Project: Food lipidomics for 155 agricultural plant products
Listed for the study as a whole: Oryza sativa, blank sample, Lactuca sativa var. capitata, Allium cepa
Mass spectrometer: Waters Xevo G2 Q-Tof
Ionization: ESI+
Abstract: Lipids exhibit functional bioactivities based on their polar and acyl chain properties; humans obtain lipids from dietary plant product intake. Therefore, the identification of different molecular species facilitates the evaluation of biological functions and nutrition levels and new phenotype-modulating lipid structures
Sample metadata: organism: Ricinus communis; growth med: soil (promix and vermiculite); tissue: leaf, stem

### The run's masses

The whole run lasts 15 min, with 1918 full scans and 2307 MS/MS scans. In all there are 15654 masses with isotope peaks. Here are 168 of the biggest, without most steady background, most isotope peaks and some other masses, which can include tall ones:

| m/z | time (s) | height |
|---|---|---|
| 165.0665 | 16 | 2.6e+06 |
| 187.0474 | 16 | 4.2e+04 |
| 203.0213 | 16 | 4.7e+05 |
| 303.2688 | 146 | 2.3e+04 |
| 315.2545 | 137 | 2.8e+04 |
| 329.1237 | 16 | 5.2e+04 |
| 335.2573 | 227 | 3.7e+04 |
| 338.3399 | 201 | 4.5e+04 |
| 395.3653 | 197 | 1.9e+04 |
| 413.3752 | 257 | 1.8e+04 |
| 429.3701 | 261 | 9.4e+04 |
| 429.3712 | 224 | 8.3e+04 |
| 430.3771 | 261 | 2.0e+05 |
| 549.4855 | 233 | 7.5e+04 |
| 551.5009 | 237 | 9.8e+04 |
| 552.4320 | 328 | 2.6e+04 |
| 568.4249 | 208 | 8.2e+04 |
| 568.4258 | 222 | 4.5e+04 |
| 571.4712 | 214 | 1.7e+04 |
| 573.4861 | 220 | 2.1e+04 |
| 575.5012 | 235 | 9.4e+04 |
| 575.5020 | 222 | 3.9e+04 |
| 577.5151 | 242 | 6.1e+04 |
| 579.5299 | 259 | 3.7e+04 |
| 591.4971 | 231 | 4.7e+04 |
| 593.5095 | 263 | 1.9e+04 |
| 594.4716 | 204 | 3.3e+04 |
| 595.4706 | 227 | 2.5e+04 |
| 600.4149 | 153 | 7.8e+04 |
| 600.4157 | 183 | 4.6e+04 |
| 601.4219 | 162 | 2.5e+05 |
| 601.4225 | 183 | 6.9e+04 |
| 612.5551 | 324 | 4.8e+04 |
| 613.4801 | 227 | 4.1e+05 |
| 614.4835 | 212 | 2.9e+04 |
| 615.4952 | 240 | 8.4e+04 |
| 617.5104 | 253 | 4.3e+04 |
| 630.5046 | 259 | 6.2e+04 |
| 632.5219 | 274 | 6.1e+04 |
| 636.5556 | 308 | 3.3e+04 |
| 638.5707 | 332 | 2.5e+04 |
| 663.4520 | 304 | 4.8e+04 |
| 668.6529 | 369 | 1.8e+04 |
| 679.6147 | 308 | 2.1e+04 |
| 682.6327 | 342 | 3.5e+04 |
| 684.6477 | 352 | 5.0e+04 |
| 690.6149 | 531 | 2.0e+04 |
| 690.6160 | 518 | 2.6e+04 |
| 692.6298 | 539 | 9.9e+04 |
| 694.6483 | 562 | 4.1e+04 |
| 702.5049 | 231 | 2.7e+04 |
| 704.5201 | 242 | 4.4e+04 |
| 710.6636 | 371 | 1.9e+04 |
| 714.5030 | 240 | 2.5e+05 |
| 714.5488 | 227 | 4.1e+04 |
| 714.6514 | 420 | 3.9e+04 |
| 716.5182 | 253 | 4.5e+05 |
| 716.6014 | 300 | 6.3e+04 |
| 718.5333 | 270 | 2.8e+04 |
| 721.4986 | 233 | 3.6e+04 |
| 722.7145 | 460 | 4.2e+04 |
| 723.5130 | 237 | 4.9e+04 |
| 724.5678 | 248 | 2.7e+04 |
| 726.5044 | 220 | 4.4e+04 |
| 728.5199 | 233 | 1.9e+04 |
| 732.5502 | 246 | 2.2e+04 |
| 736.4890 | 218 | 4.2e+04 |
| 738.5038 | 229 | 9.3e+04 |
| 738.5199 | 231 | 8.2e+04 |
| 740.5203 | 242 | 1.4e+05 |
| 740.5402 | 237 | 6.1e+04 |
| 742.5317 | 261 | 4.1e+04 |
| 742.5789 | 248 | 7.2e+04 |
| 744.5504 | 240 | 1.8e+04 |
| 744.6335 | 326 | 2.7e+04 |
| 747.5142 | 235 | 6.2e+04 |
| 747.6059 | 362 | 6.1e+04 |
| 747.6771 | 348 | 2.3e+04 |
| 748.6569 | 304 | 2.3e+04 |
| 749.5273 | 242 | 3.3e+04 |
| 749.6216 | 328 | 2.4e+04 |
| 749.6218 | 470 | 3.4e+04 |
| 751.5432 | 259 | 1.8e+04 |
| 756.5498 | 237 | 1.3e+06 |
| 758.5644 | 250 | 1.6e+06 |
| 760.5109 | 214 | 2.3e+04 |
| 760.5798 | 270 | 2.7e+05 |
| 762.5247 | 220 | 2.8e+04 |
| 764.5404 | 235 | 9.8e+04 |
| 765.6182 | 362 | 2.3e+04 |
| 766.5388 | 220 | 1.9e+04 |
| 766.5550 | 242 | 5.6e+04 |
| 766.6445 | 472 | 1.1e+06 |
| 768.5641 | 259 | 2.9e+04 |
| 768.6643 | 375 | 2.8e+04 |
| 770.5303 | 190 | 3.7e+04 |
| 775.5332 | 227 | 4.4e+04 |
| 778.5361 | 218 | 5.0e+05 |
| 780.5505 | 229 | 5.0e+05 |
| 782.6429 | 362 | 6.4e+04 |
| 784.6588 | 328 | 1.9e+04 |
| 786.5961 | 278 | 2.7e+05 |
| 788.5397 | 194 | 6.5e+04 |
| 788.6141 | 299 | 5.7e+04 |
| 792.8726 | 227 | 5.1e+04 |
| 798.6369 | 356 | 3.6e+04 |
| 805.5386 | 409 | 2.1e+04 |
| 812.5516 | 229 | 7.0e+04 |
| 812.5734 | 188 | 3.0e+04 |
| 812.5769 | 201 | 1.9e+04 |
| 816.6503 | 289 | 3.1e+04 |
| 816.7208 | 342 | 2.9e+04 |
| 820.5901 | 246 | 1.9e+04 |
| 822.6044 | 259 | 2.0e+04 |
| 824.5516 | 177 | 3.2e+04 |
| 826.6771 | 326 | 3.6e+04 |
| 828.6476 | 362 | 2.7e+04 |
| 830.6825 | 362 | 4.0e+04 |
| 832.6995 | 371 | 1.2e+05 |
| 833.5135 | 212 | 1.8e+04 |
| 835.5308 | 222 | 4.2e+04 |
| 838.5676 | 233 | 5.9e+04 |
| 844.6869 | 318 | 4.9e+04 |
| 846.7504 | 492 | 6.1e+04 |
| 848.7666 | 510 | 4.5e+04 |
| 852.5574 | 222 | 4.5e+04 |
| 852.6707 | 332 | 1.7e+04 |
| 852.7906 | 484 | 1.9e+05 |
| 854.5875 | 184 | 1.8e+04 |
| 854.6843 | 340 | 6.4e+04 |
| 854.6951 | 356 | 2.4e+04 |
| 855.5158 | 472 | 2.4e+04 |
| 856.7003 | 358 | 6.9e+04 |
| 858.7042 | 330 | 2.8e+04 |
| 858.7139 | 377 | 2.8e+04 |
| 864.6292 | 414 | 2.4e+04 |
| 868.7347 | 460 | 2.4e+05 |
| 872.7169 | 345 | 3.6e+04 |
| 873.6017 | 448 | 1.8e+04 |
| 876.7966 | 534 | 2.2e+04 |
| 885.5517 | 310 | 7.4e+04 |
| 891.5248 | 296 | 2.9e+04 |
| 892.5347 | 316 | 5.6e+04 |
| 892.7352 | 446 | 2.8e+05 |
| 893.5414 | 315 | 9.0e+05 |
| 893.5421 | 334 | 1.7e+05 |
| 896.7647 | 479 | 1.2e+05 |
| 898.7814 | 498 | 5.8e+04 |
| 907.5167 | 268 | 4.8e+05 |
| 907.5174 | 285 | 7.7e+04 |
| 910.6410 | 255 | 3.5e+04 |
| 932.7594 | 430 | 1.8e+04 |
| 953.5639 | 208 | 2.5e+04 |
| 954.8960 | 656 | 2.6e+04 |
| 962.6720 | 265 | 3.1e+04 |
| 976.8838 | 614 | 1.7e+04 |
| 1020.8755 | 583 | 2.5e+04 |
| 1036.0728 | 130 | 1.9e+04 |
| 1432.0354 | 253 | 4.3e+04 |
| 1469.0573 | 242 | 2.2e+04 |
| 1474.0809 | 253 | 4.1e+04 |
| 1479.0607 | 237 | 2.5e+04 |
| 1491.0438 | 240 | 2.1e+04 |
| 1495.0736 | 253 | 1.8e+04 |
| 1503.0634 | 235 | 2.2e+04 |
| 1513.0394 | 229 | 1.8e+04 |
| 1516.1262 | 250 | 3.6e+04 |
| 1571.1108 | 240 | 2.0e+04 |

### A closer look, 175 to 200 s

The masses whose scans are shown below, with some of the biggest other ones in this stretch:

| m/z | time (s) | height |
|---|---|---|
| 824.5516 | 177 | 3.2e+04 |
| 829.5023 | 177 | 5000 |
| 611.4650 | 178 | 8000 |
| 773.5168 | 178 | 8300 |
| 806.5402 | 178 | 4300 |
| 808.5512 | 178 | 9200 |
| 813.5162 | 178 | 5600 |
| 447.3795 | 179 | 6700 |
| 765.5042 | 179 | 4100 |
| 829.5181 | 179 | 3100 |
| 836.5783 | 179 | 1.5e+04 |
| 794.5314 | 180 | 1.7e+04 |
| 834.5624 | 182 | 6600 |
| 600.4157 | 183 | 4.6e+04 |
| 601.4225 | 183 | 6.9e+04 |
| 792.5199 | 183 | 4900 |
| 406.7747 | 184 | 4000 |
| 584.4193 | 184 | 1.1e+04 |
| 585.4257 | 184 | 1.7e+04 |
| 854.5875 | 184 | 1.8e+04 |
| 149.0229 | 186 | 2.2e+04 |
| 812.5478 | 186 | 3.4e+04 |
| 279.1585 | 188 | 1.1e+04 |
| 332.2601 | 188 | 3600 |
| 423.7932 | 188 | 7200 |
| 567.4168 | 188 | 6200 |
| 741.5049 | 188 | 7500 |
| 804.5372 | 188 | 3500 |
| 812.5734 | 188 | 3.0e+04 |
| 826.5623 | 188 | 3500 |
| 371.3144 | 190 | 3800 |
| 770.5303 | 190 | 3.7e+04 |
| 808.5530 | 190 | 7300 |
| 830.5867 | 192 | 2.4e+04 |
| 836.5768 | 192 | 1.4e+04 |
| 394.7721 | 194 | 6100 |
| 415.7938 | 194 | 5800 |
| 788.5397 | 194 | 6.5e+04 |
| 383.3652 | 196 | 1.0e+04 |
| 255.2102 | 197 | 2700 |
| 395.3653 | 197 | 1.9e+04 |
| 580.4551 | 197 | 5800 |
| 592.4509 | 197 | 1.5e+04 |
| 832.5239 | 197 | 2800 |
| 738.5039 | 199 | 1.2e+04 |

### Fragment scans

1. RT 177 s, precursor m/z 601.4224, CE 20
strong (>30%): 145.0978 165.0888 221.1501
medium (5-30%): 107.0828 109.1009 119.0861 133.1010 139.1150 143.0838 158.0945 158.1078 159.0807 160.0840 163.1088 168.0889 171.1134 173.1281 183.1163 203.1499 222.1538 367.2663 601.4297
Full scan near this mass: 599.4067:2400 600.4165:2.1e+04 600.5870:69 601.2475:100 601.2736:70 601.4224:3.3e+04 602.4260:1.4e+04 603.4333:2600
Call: The ion is C40H57O4+. A better scan would help confirm this. Much of the strong signal is not assigned to this ion.

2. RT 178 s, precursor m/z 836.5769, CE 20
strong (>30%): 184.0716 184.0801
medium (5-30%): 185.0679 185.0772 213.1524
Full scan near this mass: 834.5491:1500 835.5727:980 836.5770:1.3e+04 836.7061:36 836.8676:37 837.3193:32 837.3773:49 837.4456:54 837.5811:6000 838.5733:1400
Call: Best ion formula, uncertain: C47H83NO9P+. A better scan would help confirm this.

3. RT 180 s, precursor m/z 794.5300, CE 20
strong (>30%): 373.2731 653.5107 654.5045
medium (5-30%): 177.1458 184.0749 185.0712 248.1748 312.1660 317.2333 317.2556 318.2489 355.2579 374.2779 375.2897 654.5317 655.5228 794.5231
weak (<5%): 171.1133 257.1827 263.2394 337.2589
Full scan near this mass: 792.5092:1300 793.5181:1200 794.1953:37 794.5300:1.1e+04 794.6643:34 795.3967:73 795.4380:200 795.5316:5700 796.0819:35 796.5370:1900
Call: Best ion formula, uncertain: C44H77NO9P+. A better scan would help confirm this.

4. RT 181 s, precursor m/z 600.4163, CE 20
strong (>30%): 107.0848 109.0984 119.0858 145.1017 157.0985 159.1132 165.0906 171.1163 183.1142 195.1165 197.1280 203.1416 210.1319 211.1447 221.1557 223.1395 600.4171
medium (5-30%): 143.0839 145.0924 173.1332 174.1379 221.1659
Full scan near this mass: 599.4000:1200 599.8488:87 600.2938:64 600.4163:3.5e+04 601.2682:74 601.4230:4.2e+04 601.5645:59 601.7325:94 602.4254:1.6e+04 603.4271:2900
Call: Small ions: 173.1332 C13H17+, 171.1163 C13H15+, 145.1017 C11H13+, 119.0858 C9H11+. Formula: undetermined. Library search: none.

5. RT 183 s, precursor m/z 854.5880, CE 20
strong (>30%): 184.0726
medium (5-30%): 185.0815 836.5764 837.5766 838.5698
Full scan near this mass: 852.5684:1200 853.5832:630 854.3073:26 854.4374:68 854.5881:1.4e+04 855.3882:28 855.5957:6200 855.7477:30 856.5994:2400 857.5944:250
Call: Best ion formula, uncertain: C47H85NO10P+.
Peaks:
  836.5764: C47H83NO9P+ (loss of H2O)
  185.0815: C9H13O4+
  184.0726: C5H15NO4P+

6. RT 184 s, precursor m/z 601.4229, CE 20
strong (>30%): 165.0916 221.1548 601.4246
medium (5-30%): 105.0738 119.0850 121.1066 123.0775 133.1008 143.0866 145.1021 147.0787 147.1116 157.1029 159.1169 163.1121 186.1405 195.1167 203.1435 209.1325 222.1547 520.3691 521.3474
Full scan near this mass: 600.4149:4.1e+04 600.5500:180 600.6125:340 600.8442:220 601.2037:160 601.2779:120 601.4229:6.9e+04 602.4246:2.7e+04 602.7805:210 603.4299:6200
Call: The ion is C40H57O4+.
Peaks:
  601.4246: precursor
  520.3691: C38H48O+•
  221.1548: C14H21O2+
  209.1325: C16H17+
  203.1435: C14H19O+
  195.1167: C15H15+
  186.1405: C14H18+•
  165.0916: C10H13O2+
  163.1121: C11H15O+
  159.1169: C12H15+
  145.1021: C11H13+
  143.0866: C11H11+
  133.1008: C10H13+
  119.0850: C9H11+

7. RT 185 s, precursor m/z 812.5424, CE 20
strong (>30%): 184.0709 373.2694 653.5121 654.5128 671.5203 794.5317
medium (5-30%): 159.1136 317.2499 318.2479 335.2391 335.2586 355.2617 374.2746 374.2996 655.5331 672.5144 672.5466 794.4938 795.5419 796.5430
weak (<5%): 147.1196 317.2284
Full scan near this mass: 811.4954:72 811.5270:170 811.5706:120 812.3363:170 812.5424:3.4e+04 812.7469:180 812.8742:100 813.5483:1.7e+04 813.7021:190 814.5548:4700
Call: Best ion formula, uncertain: C44H79NO10P+.
Peaks:
  795.5419: C44H78NO9P+•
  794.5317: C44H77NO9P+ (loss of H2O)
  672.5466: C42H75NO3P+
  655.5331: C42H71O5+
  335.2586: C21H35O3+
  335.2391: C24H31O+
  317.2284: C24H29+

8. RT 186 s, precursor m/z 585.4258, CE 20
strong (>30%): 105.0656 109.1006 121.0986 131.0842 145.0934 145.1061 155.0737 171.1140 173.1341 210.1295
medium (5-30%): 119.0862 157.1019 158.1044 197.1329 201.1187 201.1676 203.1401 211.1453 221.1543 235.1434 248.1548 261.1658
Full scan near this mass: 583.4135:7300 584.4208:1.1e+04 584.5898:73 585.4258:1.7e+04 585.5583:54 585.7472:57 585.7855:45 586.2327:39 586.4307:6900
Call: Best ion formula, uncertain: C40H57O3+. Much of the strong signal is not assigned to this ion.

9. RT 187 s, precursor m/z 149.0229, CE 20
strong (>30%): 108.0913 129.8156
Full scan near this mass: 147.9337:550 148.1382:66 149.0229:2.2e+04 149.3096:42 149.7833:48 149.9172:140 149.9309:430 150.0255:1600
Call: The ion is C8H5O3+. May be an in-source fragment. Much of the strong signal is not assigned to this ion.

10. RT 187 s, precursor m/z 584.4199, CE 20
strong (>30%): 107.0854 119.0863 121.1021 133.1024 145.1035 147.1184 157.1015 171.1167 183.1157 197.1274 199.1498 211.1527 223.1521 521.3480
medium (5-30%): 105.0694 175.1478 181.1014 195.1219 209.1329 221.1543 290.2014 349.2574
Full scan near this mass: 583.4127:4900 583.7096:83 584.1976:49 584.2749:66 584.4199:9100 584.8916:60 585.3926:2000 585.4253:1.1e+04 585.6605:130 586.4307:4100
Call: Small ions: 171.1167 C13H15+, 157.1015 C12H13+, 119.0863 C9H11+, 107.0854 C8H11+, 105.0694 C8H9+. Formula: undetermined. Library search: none.

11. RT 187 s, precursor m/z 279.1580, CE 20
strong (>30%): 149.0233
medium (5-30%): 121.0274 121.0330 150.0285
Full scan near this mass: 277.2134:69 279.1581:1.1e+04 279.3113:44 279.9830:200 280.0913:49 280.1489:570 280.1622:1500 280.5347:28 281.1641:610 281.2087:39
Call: [M+H]+ of C16H22O4; a weak lead is Dibutyl phthalate, CCCCOC(=O)c1ccccc1C(=O)OCCCC or something close to it.
Peaks:
  149.0233: C8H5O3+
  121.0274: C7H5O2+

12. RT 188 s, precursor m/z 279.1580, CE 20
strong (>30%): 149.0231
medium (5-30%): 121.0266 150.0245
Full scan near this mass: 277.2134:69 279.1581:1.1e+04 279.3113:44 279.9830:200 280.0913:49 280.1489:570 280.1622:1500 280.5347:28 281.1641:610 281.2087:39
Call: C16H23O4+; most likely C16H22O4 as [M+H]+. No structure assigned.
Chance of each structure for C16H22O4 [M+H]+:
  Octyl hydrogen phthalate, CCCCCCCCOC(=O)c1ccccc1C(=O)O (44%)
  Dibutyl phthalate, CCCCOC(=O)c1ccccc1C(=O)OCCCC (6%)
  Butyl isobutyl phthalate, CCCCOC(=O)c1ccccc1C(=O)OCC(C)C (3%)
  not listed (47%)
Peaks:
  149.0231: C8H5O3+

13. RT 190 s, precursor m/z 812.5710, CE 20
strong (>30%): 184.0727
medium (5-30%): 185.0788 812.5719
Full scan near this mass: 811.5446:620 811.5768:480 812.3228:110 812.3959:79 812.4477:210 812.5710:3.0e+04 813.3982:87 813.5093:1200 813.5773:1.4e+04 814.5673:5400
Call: Best ion formula, uncertain: C45H83NO9P+.
Peaks:
  812.5719: precursor
  184.0727: C5H15NO4P+

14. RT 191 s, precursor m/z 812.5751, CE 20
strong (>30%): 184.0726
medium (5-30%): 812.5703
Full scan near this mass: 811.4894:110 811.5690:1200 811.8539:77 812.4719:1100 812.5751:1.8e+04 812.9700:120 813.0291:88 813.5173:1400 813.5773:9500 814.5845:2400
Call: Best ion formula, uncertain: C45H83NO9P+.
Peaks:
  184.0726: C5H15NO4P+

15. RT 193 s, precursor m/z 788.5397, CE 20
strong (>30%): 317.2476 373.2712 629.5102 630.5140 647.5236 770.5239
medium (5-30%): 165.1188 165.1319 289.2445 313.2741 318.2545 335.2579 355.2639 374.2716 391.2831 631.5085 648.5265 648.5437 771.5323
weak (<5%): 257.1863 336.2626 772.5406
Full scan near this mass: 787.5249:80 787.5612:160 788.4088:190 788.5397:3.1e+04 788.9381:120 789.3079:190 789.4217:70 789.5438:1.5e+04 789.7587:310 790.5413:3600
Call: Best ion formula, uncertain: C42H79NO10P+. A better scan would help confirm this.
Peaks:
  647.5236: C40H71O6+
  631.5085: C36H72O6P+
  630.5140: C40H71O3P+•
  629.5102: C40H69O5+
  391.2831: C24H39O4+
  373.2712: C24H37O3+
  355.2639: C24H35O2+
  335.2579: C21H35O3+
  317.2476: C21H33O2+
  313.2741: C19H37O3+

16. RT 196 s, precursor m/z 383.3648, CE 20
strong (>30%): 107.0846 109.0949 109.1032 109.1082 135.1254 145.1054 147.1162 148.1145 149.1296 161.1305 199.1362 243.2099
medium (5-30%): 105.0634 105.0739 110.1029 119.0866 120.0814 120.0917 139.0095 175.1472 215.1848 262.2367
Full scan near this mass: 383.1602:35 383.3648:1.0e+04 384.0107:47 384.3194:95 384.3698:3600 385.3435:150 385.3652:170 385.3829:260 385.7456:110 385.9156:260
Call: Small ions: 147.1162 C11H15+, 120.0814 C8H10N+, 119.0866 C9H11+. Formula: undetermined. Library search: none.

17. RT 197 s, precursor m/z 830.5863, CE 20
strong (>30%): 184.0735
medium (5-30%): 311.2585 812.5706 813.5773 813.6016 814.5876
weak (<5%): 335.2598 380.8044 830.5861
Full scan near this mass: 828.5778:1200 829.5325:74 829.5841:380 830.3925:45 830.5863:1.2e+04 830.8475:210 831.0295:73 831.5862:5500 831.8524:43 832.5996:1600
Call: Best ion formula, uncertain: C45H85NO10P+.
Peaks:
  830.5861: precursor
  335.2598: C21H35O3+
  311.2585: C19H35O3+
  184.0735: C5H15NO4P+

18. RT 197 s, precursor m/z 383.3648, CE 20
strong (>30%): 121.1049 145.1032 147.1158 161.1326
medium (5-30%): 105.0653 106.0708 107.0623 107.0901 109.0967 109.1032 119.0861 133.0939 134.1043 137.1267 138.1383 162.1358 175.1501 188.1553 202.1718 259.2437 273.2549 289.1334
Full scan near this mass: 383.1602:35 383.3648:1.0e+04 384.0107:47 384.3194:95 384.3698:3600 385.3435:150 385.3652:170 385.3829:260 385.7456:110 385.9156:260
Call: Best ion formula, uncertain: C28H47+. A better scan would help confirm this. Much of the strong signal is not assigned to this ion.

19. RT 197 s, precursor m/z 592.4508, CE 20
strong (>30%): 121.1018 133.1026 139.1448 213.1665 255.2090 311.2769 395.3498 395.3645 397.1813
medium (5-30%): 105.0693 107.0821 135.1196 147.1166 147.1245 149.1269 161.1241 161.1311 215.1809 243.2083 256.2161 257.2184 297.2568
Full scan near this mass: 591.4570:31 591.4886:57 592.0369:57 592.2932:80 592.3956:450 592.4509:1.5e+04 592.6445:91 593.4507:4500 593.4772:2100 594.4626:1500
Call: Best ion formula, uncertain: C35H62NO6+. A better scan would help confirm this.

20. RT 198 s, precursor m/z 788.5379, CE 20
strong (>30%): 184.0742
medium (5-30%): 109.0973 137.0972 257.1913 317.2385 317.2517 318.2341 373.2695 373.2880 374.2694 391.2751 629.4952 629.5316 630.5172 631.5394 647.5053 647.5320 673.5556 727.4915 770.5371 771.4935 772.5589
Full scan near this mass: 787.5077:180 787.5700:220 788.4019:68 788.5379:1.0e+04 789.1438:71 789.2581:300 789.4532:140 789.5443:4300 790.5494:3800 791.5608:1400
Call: Best ion formula, uncertain: C42H79NO10P+.
Peaks:
  770.5371: C42H77NO9P+ (loss of H2O)
  727.4915: C40H72O9P+ (loss of C2H7NO)
  673.5556: C39H78O6P+
  631.5394: C37H76O5P+
  630.5172: C40H71O3P+•
  629.5316: C37H73O7+
  374.2694: C23H36NO3+
  257.1913: C18H25O+
  184.0742: C5H15NO4P+
  137.0972: C9H13O+

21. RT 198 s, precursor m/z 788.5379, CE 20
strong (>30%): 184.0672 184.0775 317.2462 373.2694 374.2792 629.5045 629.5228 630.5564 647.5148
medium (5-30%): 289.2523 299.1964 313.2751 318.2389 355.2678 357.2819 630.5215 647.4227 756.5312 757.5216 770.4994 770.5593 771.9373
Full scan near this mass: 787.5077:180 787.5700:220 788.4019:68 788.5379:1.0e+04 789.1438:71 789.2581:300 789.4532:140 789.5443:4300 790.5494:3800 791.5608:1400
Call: Best ion formula, uncertain: C42H79NO10P+. A better scan would help confirm this.
Peaks:
  757.5216: C41H76NO9P+•
  647.5148: C40H72O4P+
  630.5215: C36H73NO5P+
  629.5045: C40H70O3P+
  374.2792: C24H38O3+•
  317.2462: C21H33O2+
  313.2751: C19H37O3+
  299.1964: C13H32O5P+
  289.2523: C20H33O+

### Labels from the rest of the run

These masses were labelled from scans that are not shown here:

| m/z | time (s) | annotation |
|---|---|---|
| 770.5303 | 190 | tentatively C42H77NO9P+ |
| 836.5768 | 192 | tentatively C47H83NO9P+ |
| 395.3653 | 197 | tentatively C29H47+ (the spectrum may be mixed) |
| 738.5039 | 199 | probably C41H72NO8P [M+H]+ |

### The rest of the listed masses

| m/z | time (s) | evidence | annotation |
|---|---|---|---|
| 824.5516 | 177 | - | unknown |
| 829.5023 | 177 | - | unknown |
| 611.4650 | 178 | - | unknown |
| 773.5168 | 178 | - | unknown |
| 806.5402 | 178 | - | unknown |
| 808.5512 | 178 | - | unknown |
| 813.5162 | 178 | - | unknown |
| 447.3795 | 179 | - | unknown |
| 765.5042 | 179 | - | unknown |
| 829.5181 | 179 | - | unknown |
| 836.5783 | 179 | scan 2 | tentatively C47H83NO9P+ |
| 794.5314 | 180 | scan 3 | tentatively C44H77NO9P+ |
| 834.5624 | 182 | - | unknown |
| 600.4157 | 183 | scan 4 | unknown |
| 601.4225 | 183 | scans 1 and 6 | probably C40H57O4+ (the spectrum may be mixed) |
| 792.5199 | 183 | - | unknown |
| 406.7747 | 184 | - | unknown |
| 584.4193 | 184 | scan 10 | unknown |
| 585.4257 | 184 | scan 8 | tentatively C40H57O3+ (the spectrum may be mixed) |
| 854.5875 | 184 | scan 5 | tentatively C47H85NO10P+ |
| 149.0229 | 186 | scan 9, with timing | C8H5O3+, probably an in-source fragment of the molecule that gives 279.1585 (tentatively Dibutyl phthalate or an isomer), usually a lab contaminant |
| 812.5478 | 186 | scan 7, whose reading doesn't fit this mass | unknown |
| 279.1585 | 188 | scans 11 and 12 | tentatively Dibutyl phthalate or an isomer, C16H22O4 [M+H]+, usually a lab contaminant |
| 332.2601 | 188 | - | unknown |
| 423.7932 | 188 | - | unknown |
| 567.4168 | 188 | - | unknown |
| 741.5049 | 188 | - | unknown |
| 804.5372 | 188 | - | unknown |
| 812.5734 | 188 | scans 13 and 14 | tentatively C45H83NO9P+ |
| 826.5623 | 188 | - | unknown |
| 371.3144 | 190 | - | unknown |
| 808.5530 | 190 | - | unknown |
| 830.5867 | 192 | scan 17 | tentatively C45H85NO10P+ |
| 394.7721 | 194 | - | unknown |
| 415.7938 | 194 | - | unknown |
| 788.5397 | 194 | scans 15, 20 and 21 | tentatively C42H79NO10P+ |
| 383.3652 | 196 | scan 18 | tentatively C28H47+ (the spectrum may be mixed) |
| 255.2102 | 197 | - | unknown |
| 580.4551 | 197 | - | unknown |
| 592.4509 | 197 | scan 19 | tentatively C35H62NO6+ |
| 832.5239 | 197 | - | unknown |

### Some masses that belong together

- At 188 s, 2 masses probably come from one molecule, tentatively Dibutyl phthalate or an isomer (C16H22O4), usually a lab contaminant: 279.1585 [M+H]+ and 149.0229 fragment.